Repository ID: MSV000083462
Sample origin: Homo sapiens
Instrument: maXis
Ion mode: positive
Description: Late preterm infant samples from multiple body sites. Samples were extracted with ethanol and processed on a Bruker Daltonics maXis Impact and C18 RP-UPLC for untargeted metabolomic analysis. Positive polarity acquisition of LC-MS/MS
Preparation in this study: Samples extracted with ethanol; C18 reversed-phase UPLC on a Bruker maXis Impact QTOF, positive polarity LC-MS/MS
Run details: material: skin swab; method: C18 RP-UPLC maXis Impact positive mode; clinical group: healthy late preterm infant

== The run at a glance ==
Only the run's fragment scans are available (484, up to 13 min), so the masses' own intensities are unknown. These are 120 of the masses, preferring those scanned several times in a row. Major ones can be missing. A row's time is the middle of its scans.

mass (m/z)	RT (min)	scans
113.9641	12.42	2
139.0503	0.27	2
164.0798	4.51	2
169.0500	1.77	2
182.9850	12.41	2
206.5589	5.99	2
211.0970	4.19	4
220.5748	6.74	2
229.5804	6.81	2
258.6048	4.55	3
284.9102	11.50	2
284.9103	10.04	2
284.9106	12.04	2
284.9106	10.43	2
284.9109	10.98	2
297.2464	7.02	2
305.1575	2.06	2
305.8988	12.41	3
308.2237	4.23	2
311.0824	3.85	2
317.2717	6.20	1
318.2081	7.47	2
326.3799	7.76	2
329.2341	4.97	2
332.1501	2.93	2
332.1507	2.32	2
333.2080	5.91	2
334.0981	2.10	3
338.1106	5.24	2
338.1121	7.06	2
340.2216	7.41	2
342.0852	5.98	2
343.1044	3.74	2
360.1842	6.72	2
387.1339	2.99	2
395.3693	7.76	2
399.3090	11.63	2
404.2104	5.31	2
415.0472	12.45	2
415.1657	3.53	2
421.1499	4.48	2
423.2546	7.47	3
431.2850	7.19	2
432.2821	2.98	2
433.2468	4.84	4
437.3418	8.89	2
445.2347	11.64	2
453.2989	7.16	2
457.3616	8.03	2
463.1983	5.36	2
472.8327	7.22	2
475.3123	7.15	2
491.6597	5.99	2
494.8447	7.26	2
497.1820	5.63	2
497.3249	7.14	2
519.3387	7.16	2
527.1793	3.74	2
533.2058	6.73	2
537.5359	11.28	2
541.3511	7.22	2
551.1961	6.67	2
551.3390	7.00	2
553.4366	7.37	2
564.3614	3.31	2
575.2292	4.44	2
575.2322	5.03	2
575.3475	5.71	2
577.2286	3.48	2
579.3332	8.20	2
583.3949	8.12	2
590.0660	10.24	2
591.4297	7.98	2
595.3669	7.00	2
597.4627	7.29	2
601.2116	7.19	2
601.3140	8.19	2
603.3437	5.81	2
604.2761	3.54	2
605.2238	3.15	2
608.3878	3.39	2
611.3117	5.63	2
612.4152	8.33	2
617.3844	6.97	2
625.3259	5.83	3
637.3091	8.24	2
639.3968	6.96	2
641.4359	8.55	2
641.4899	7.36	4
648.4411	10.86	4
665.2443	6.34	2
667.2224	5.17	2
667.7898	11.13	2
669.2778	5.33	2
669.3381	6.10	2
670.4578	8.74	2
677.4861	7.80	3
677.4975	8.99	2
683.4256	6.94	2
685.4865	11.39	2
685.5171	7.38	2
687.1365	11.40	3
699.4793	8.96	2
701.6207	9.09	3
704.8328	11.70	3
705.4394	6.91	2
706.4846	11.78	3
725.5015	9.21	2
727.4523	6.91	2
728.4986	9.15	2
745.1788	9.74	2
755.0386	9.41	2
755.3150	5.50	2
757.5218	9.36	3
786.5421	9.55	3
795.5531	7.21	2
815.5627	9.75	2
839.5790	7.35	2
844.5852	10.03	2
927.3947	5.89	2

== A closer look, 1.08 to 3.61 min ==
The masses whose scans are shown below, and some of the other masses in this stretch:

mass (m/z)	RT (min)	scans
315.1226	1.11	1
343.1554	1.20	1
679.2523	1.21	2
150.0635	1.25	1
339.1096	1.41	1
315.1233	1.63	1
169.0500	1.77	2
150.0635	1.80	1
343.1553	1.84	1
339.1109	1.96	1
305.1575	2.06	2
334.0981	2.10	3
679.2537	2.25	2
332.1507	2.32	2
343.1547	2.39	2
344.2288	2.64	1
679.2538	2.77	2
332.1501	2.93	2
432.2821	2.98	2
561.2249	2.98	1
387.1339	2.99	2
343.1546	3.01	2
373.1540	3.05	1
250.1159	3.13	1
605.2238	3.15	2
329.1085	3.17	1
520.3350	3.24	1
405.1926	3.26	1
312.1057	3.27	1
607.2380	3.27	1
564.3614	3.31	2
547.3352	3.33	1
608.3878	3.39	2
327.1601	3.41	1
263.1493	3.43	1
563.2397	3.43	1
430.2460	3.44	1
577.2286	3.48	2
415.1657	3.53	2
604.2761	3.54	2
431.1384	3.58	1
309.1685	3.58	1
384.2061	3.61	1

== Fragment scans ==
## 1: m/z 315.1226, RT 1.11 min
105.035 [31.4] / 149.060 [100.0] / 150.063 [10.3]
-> [M+H]+ of C18H18O5; best candidate, uncertain: Diethylene glycol dibenzoate, O=C(OCCOCCOC(=O)c1ccccc1)c1ccccc1. Estimated probability 0.56.
Candidates for C18H18O5 [M+H]+, with the chance of each: 0.56 Diethylene glycol dibenzoate, O=C(OCCOCCOC(=O)c1ccccc1)c1ccccc1; 0.44 not listed
Fragment ions: 105.035 = C7H5O+; 149.060 = C9H9O2+

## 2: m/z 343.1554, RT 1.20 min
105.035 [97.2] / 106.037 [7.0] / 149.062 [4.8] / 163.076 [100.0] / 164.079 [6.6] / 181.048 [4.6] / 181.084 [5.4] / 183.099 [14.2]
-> [M+H]+ of C20H22O5; best candidate, uncertain: Di(propylene glycol) dibenzoate, CC(COCC(C)OC(=O)c1ccccc1)OC(=O)c1ccccc1. Estimated probability 0.60. Likely class: Benzene and substituted derivatives.
Candidates for C20H22O5 [M+H]+, with the chance of each: 0.60 Di(propylene glycol) dibenzoate, CC(COCC(C)OC(=O)c1ccccc1)OC(=O)c1ccccc1; 0.11 2-(2-benzoyloxypropoxy)propyl benzoate, CC(COC(=O)c1ccccc1)OCC(C)OC(=O)c1ccccc1; 0.10 3-(3-benzoyloxypropoxy)propyl benzoate, O=C(OCCCOCCCOC(=O)c1ccccc1)c1ccccc1; 0.09 2-(1-benzoyloxypropan-2-yloxy)propyl benzoate, CC(COC(=O)c1ccccc1)OC(C)COC(=O)c1ccccc1; 0.10 not listed
Fragment ions: 105.035 = C7H5O+; 163.076 = C10H11O2+; 181.048 = C9H9O4+

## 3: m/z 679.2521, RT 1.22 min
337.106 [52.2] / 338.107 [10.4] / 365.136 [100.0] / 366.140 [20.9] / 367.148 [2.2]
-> Candidate ion formulas, none certain: C40H39O10+ 0.14.

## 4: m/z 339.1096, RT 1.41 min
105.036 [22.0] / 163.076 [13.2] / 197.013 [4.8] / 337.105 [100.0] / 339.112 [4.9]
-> [M+Na]+ of C18H18O5; best candidate, uncertain: Diethylene glycol dibenzoate, O=C(OCCOCCOC(=O)c1ccccc1)c1ccccc1. What was isolated is the M+2 isotope of that ion. Estimated probability 0.54.

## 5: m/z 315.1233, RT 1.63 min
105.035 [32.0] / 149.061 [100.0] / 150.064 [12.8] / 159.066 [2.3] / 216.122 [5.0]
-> [M+H]+ of C18H18O5; best candidate, uncertain: Diethylene glycol dibenzoate, O=C(OCCOCCOC(=O)c1ccccc1)c1ccccc1. Estimated probability 0.56.
Candidates for C18H18O5 [M+H]+, with the chance of each: 0.56 Diethylene glycol dibenzoate, O=C(OCCOCCOC(=O)c1ccccc1)c1ccccc1; 0.44 not listed
Fragment ions: 105.035 = C7H5O+; 149.061 = C9H9O2+

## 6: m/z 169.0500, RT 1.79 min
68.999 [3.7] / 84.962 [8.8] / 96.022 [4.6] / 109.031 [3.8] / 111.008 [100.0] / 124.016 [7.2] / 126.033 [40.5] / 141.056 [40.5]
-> [M+H]+ of C8H8O4; best candidate, uncertain: 2,6-Dimethoxyquinone, COC1=CC(=O)C=C(OC)C1=O. Estimated probability 0.60. Likely class: Organooxygen compounds.
Candidates for C8H8O4 [M+H]+, with the chance of each: 0.60 2,6-Dimethoxyquinone, COC1=CC(=O)C=C(OC)C1=O; 0.14 2,5-Dimethoxy-1,4-benzoquinone, COC1=CC(=O)C(OC)=CC1=O; 0.05 4,5-dimethoxycyclohexa-3,5-diene-1,2-dione, COC1=CC(=O)C(=O)C=C1OC; 0.04 3,5-dimethoxycyclohexa-3,5-diene-1,2-dione, COC1=CC(=O)C(=O)C(OC)=C1; 0.17 not listed
Fragment ions: 111.008 = C5H3O3+; 141.056 = C7H9O3+

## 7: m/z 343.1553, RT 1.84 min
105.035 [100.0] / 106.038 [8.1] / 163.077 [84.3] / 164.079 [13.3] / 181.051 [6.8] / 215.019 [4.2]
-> [M+H]+ of C20H22O5; best candidate, uncertain: Di(propylene glycol) dibenzoate, CC(COCC(C)OC(=O)c1ccccc1)OC(=O)c1ccccc1. Estimated probability 0.60. Likely class: Benzene and substituted derivatives.
Candidates for C20H22O5 [M+H]+, with the chance of each: 0.60 Di(propylene glycol) dibenzoate, CC(COCC(C)OC(=O)c1ccccc1)OC(=O)c1ccccc1; 0.11 2-(2-benzoyloxypropoxy)propyl benzoate, CC(COC(=O)c1ccccc1)OCC(C)OC(=O)c1ccccc1; 0.10 3-(3-benzoyloxypropoxy)propyl benzoate, O=C(OCCCOCCCOC(=O)c1ccccc1)c1ccccc1; 0.09 2-(1-benzoyloxypropan-2-yloxy)propyl benzoate, CC(COC(=O)c1ccccc1)OC(C)COC(=O)c1ccccc1; 0.10 not listed
Fragment ions: 105.035 = C7H5O+; 163.077 = C10H11O2+; 181.051 = C9H9O4+

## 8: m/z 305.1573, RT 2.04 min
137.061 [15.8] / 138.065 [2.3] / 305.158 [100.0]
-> Likely Hexaethylene glycol, OCCOCCOCCOCCOCCOCCO (C12H26O7, [M+Na]+). Another ion of the same compound would help confirm this. Estimated probability 0.80.
Fragment ions: 137.061 = C8H9O2+; 305.158 = C12H26NaO7+ (precursor)

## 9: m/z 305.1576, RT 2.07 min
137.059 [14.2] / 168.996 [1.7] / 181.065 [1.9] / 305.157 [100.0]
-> Likely Hexaethylene glycol, OCCOCCOCCOCCOCCOCCO (C12H26O7, [M+Na]+). Another ion of the same compound would help confirm this. Estimated probability 0.80.

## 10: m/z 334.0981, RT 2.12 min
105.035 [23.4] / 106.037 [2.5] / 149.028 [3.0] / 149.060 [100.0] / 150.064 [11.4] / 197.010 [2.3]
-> Unassigned.

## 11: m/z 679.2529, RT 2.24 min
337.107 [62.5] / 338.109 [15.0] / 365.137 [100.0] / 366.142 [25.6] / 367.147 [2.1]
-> Candidate ion formulas, none certain: C40H39O10+ 0.19.

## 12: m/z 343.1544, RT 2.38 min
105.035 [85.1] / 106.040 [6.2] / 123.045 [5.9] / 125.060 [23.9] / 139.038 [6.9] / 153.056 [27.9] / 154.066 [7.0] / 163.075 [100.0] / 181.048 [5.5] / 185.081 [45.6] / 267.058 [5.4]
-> C20H23O5+; most likely C20H22O5 as [M+H]+. No structure assigned. Estimated probability 0.83.
Fragment ions: 105.035 = C7H5O+; 123.045 = C7H7O2+; 125.060 = C7H9O2+; 139.038 = C7H7O3+; 153.056 = C8H9O3+; 163.075 = C10H11O2+; 181.048 = C9H9O4+; 185.081 = C9H13O4+

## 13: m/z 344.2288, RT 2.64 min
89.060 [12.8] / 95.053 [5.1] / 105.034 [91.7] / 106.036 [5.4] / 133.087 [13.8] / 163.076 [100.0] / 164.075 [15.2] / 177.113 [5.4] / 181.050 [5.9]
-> Likely heptaethylene glycol, OCCOCCOCCOCCOCCOCCOCCO (C14H30O8, [M+NH4]+). Estimated probability 0.87. Likely class: Organooxygen compounds.
Candidates for C14H30O8 [M+NH4]+, with the chance of each: 0.87 heptaethylene glycol, OCCOCCOCCOCCOCCOCCOCCO; 0.13 not listed
Fragment ions: 89.060 = C4H9O2+ (piece *CCOCCO); 105.034 = C7H5O+; 133.087 = C6H13O3+ (piece *CCOCCOCCO); 163.076 = C10H11O2+; 177.113 = C8H17O4+ (piece *CCOCCOCCOCCO)

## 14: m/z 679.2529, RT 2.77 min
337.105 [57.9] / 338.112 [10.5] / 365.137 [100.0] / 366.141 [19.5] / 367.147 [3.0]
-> Candidate ion formulas, none certain: C40H39O10+ 0.16.

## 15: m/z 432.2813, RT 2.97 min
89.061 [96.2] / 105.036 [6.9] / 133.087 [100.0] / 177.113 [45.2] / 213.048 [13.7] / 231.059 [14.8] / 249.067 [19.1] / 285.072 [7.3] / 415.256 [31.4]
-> Likely Nonaethylene glycol, OCCOCCOCCOCCOCCOCCOCCOCCOCCO (C18H38O10, [M+NH4]+). Estimated probability 0.85. Likely class: Organooxygen compounds.
Candidates for C18H38O10 [M+NH4]+, with the chance of each: 0.85 Nonaethylene glycol, OCCOCCOCCOCCOCCOCCOCCOCCOCCO; 0.15 not listed
Fragment ions: 89.061 = C4H9O2+ (piece *CCOCCO); 133.087 = C6H13O3+ (piece *CCOCCOCCO); 177.113 = C8H17O4+ (piece *CCOCCOCCOCCO); 415.256 = C18H39O10+

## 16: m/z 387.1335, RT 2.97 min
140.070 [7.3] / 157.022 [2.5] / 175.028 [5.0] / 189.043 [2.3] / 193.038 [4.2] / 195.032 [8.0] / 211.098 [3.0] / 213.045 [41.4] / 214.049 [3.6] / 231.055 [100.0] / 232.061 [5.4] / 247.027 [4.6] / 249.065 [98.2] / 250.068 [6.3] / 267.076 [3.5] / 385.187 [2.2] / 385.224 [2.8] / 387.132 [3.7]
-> Candidate ion formulas, none certain: C23H19N2O4+ 0.12.

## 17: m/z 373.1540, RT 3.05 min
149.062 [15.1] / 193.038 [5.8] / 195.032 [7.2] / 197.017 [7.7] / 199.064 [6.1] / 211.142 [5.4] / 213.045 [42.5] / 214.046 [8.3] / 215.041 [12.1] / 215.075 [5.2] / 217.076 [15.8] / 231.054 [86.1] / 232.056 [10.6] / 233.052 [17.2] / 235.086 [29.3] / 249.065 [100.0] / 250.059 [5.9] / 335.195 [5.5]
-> Likely metal adduct ion. Estimated probability 0.73.

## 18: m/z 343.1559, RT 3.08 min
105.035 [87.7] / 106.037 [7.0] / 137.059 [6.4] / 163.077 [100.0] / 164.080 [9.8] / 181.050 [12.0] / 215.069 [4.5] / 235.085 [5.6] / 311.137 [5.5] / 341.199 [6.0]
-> [M+H]+ of C20H22O5; best candidate, uncertain: Di(propylene glycol) dibenzoate, CC(COCC(C)OC(=O)c1ccccc1)OC(=O)c1ccccc1. Estimated probability 0.60. Likely class: Benzene and substituted derivatives.
Candidates for C20H22O5 [M+H]+, with the chance of each: 0.60 Di(propylene glycol) dibenzoate, CC(COCC(C)OC(=O)c1ccccc1)OC(=O)c1ccccc1; 0.11 2-(2-benzoyloxypropoxy)propyl benzoate, CC(COC(=O)c1ccccc1)OCC(C)OC(=O)c1ccccc1; 0.10 3-(3-benzoyloxypropoxy)propyl benzoate, O=C(OCCCOCCCOC(=O)c1ccccc1)c1ccccc1; 0.09 2-(1-benzoyloxypropan-2-yloxy)propyl benzoate, CC(COC(=O)c1ccccc1)OC(C)COC(=O)c1ccccc1; 0.10 not listed
Fragment ions: 105.035 = C7H5O+; 137.059 = C8H9O2+; 163.077 = C10H11O2+; 181.050 = C9H9O4+; 215.069 = C13H11O3+

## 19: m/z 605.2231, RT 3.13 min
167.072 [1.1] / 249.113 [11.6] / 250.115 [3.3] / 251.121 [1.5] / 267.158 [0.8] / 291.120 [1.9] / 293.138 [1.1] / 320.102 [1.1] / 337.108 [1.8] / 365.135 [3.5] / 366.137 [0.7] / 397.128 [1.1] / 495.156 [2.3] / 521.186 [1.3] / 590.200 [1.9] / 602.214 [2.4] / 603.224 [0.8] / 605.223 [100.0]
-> [M+Na]+ of C28H38O13; probably Lyoniresinol 9'-glucoside, COc1cc(C2c3c(cc(OC)c(O)c3OC)CC(CO)C2COC2OC(CO)C(O)C(O)C2O)cc(OC)c1O or a near isomer. Estimated probability 0.79.
Candidates for C28H38O13 [M+Na]+, with the chance of each: 0.45 Lyoniresinol 9'-glucoside, COc1cc(C2c3c(cc(OC)c(O)c3OC)CC(CO)C2COC2OC(CO)C(O)C(O)C2O)cc(OC)c1O; 0.12 Lyoniresinol 9-glucoside, COc1cc(C2c3c(cc(OC)c(O)c3OC)CC(COC3OC(CO)C(O)C(O)C3O)C2CO)cc(OC)c1O; 0.10 COc1cc(C2c3c(cc(OC)c(OC)c3O)CC(CO)C2COC2OC(CO)C(O)C(O)C2O)cc(OC)c1O; 0.07 COc1cc(C2c3cc(OC)c(OC4OC(CO)C(O)C(O)C4O)c(OC)c3CC(CO)C2CO)cc(OC)c1O; 0.07 COc1cc(C2c3cc(OC)c(O)c(OC)c3CC(CO)C2COC2OC(CO)C(O)C(O)C2O)cc(OC)c1O; 0.19 not listed
Fragment ions: 167.072 = C9H11O3+; 249.113 = C14H17O4+; 365.135 = C20H22NaO5+; 495.156 = C23H27O12+; 605.223 = C28H38NaO13+ (precursor)

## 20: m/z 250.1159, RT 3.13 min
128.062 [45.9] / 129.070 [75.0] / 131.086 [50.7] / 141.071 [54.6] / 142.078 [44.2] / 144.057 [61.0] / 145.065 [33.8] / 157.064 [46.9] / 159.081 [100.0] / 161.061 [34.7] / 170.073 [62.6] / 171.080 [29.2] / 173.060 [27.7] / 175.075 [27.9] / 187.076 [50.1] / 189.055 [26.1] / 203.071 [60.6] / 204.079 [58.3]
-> Composition C14H17O4+; not identified further. What was isolated is the M+1 isotope of that ion. Estimated probability 0.98.

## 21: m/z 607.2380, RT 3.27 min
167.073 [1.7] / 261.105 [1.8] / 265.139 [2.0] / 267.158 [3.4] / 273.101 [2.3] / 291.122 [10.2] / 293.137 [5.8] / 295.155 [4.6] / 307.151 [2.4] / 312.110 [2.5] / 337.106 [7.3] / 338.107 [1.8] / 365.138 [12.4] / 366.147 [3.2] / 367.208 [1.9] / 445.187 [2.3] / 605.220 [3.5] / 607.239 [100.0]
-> C28H40NaO13+; most likely C28H40O13 as [M+Na]+. No structure assigned. Another ion of the same compound would help confirm this. Estimated probability 0.74.
Fragment ions: 265.139 = C13H22NaO4+; 337.106 = C18H18NaO5+; 607.239 = C28H40NaO13+ (precursor)

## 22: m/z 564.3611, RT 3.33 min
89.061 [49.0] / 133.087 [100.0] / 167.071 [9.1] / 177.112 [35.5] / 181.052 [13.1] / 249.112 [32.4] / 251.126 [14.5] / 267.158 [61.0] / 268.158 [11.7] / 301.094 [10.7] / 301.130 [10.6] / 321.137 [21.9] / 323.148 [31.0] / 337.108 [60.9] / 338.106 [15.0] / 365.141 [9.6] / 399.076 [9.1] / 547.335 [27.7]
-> Likely dodecaethylene glycol, OCCOCCOCCOCCOCCOCCOCCOCCOCCOCCOCCOCCO (C24H50O13, [M+NH4]+). Estimated probability 0.73. Likely class: Organooxygen compounds.
Candidates for C24H50O13 [M+NH4]+, with the chance of each: 0.73 dodecaethylene glycol, OCCOCCOCCOCCOCCOCCOCCOCCOCCOCCOCCOCCO; 0.27 not listed
Fragment ions: 89.061 = C4H9O2+ (piece *CCOCCO); 133.087 = C6H13O3+ (piece *CCOCCOCCO); 167.071 = C9H11O3+; 177.112 = C8H17O4+ (piece *CCOCCOCCOCCO); 249.112 = C14H17O4+; 251.126 = C14H19O4+; 267.158 = C15H23O4+; 268.158 = C14H22NO4+; 301.094 = C13H17O8+; 301.130 = C14H21O7+; 547.335 = C24H51O13+

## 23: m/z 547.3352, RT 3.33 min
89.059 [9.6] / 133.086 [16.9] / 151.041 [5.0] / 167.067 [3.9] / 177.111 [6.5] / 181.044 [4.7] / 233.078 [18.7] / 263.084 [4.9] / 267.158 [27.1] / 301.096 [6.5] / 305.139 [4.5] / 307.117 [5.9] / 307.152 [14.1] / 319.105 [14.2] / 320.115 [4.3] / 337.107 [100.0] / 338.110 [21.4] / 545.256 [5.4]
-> Appears at about the same time as scan 22, and the two masses fit one molecule, C24H50O13, as [M+NH4]+ there and [M+H]+ here. The ion is then C24H51O13+.

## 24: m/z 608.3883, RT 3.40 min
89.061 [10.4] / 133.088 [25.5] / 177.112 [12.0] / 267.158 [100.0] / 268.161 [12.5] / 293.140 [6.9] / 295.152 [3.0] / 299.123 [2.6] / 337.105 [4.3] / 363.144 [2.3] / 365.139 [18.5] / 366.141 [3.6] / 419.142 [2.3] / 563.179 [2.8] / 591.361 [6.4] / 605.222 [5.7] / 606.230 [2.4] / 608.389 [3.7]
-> [M+NH4]+ of C26H54O14; best candidate, uncertain: HO-PEG13-OH, OCCOCCOCCOCCOCCOCCOCCOCCOCCOCCOCCOCCOCCO. Estimated probability 0.70. Likely class: Organooxygen compounds.
Candidates for C26H54O14 [M+NH4]+, with the chance of each: 0.70 HO-PEG13-OH, OCCOCCOCCOCCOCCOCCOCCOCCOCCOCCOCCOCCOCCO; 0.30 not listed
Fragment ions: 89.061 = C4H9O2+; 133.088 = C6H13O3+; 177.112 = C8H17O4+; 267.158 = C15H23O4+; 293.140 = C16H21O5+; 591.361 = C26H55O14+; 608.389 = C26H58NO14+ (precursor)

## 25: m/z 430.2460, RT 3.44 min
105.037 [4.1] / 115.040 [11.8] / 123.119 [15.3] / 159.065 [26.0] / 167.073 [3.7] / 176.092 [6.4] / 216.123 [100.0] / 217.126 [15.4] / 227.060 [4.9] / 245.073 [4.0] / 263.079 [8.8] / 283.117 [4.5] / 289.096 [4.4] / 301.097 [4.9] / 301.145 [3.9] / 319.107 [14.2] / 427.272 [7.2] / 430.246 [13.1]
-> C21H36NO8+; most likely C21H35NO8 as [M+H]+. No structure assigned. This scan alone may not settle the call. Estimated probability 0.74.
Candidates for C21H35NO8 [M+H]+, with the chance of each: 0.25 COC(=O)CCC(=O)OCCN1C(C)(C)CC(OC(=O)CCC(=O)OC)CC1(C)C; 0.05 CC1(C)CC(OC(=O)CCCC(=O)O)CC(C)(C)N1CCOC(=O)CCCC(=O)O (in silico); 0.70 not listed
Fragment ions: 115.040 = C5H7O3+; 123.119 = C9H15+; 159.065 = C7H11O4+; 176.092 = C7H14NO4+; 216.123 = C10H18NO4+; 263.079 = C10H15O8+; 283.117 = C14H19O6+; 289.096 = C12H17O8+; 430.246 = C21H36NO8+ (precursor)

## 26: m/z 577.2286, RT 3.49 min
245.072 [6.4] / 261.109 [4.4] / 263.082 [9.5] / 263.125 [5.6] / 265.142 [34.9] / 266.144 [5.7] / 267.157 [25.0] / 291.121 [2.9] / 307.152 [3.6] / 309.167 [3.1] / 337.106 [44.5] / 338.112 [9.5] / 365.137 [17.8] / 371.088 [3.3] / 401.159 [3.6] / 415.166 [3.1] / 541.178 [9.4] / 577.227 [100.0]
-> Tentatively Ssioriside, COc1cc(CC(CO)C(COC2OCC(O)C(O)C2O)Cc2cc(OC)c(O)c(OC)c2)cc(OC)c1O or a related isomer (C27H38O12, [M+Na]+). Another ion of the same compound would help confirm this. Estimated probability 0.51.
Fragment ions: 261.109 = C13H18NaO4+; 263.125 = C13H20NaO4+; 337.106 = C18H18NaO5+; 365.137 = C20H22NaO5+; 577.227 = C27H38NaO12+ (precursor)

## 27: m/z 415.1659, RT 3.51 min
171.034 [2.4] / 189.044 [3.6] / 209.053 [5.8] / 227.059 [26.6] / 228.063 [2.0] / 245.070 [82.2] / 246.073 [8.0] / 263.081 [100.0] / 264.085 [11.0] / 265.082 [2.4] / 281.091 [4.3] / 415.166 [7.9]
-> Ion formula probably C30H23O2+. Possibly formed in the source. Much of the strong signal is not assigned to this ion.

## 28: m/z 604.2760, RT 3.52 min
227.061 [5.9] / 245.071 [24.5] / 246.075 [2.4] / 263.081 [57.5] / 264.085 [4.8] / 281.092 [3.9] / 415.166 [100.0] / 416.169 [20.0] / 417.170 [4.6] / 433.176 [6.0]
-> C30H39N5NaO7+; most likely C30H39N5O7 as [M+Na]+. No structure assigned. Another ion of the same compound would help confirm this. Estimated probability 0.77.

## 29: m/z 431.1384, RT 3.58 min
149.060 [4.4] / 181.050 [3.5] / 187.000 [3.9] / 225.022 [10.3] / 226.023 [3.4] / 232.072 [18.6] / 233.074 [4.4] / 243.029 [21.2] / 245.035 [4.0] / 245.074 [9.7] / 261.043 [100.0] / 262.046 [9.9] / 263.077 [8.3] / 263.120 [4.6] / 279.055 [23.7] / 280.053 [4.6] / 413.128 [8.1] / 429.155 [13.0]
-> Reads as iron adduct ion (FeC18H31O8+). Estimated probability 0.68.

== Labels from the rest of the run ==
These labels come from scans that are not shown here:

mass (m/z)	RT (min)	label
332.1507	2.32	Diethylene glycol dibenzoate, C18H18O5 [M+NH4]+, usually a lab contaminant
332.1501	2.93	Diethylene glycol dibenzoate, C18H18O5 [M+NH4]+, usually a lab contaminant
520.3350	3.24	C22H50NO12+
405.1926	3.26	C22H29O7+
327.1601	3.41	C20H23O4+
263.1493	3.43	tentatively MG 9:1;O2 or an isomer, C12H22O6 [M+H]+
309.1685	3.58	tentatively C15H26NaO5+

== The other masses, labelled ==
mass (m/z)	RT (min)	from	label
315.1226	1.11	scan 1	tentatively Diethylene glycol dibenzoate, C18H18O5 [M+H]+, usually a lab contaminant
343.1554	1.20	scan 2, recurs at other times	tentatively Di(propylene glycol) dibenzoate, C20H22O5 [M+H]+, usually a lab contaminant (perhaps background, or a peak's tail)
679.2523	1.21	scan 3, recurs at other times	unknown (perhaps background, or a peak's tail)
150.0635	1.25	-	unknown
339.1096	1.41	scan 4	perhaps an isotope peak of C18H18NaO5+
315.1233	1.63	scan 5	tentatively Diethylene glycol dibenzoate, C18H18O5 [M+H]+, usually a lab contaminant
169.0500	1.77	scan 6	tentatively 2,6-Dimethoxyquinone, C8H8O4 [M+H]+
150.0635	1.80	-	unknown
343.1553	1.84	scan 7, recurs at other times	tentatively Di(propylene glycol) dibenzoate, C20H22O5 [M+H]+, usually a lab contaminant (perhaps background, or a peak's tail)
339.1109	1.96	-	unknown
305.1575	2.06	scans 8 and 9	likely Hexaethylene glycol, C12H26O7 [M+Na]+, usually a lab contaminant
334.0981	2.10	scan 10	unknown
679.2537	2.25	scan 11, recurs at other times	unknown (perhaps background, or a peak's tail)
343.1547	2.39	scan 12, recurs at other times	probably C20H22O5 [M+H]+ (perhaps background, or a peak's tail)
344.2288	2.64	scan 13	likely heptaethylene glycol, C14H30O8 [M+NH4]+, usually a lab contaminant
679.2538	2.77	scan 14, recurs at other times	unknown (perhaps background, or a peak's tail)
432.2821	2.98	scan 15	likely Nonaethylene glycol, C18H38O10 [M+NH4]+, usually a lab contaminant
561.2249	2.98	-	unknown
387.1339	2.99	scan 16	unknown
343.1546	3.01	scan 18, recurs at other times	tentatively Di(propylene glycol) dibenzoate, C20H22O5 [M+H]+, usually a lab contaminant (perhaps background, or a peak's tail)
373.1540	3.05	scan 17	probably a metal adduct ion
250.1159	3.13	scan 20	perhaps an isotope peak of C14H17O4+
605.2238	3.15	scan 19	likely Lyoniresinol 9'-glucoside or an isomer, C28H38O13 [M+Na]+
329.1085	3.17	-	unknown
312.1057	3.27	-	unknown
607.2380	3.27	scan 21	probably C28H40O13 [M+Na]+
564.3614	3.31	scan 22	likely dodecaethylene glycol, C24H50O13 [M+NH4]+, usually a lab contaminant
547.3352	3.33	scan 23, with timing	probably [M+H]+ of the molecule that gives 564.3614 (likely dodecaethylene glycol), usually a lab contaminant
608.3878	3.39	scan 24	tentatively HO-PEG13-OH, C26H54O14 [M+NH4]+, usually a lab contaminant
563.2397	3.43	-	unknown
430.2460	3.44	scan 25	probably C21H35NO8 [M+H]+
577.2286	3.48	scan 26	tentatively Ssioriside or an isomer, C27H38O12 [M+Na]+
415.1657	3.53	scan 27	tentatively C30H23O2+ (the spectrum may be mixed)
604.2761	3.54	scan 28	probably C30H39N5O7 [M+Na]+
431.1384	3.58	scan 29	probably an iron adduct ion
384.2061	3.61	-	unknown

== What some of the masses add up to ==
- At 3.31 min, 2 masses probably come from one molecule, likely dodecaethylene glycol (C24H50O13), usually a lab contaminant: 564.3614 [M+NH4]+ and 547.3352 [M+H]+.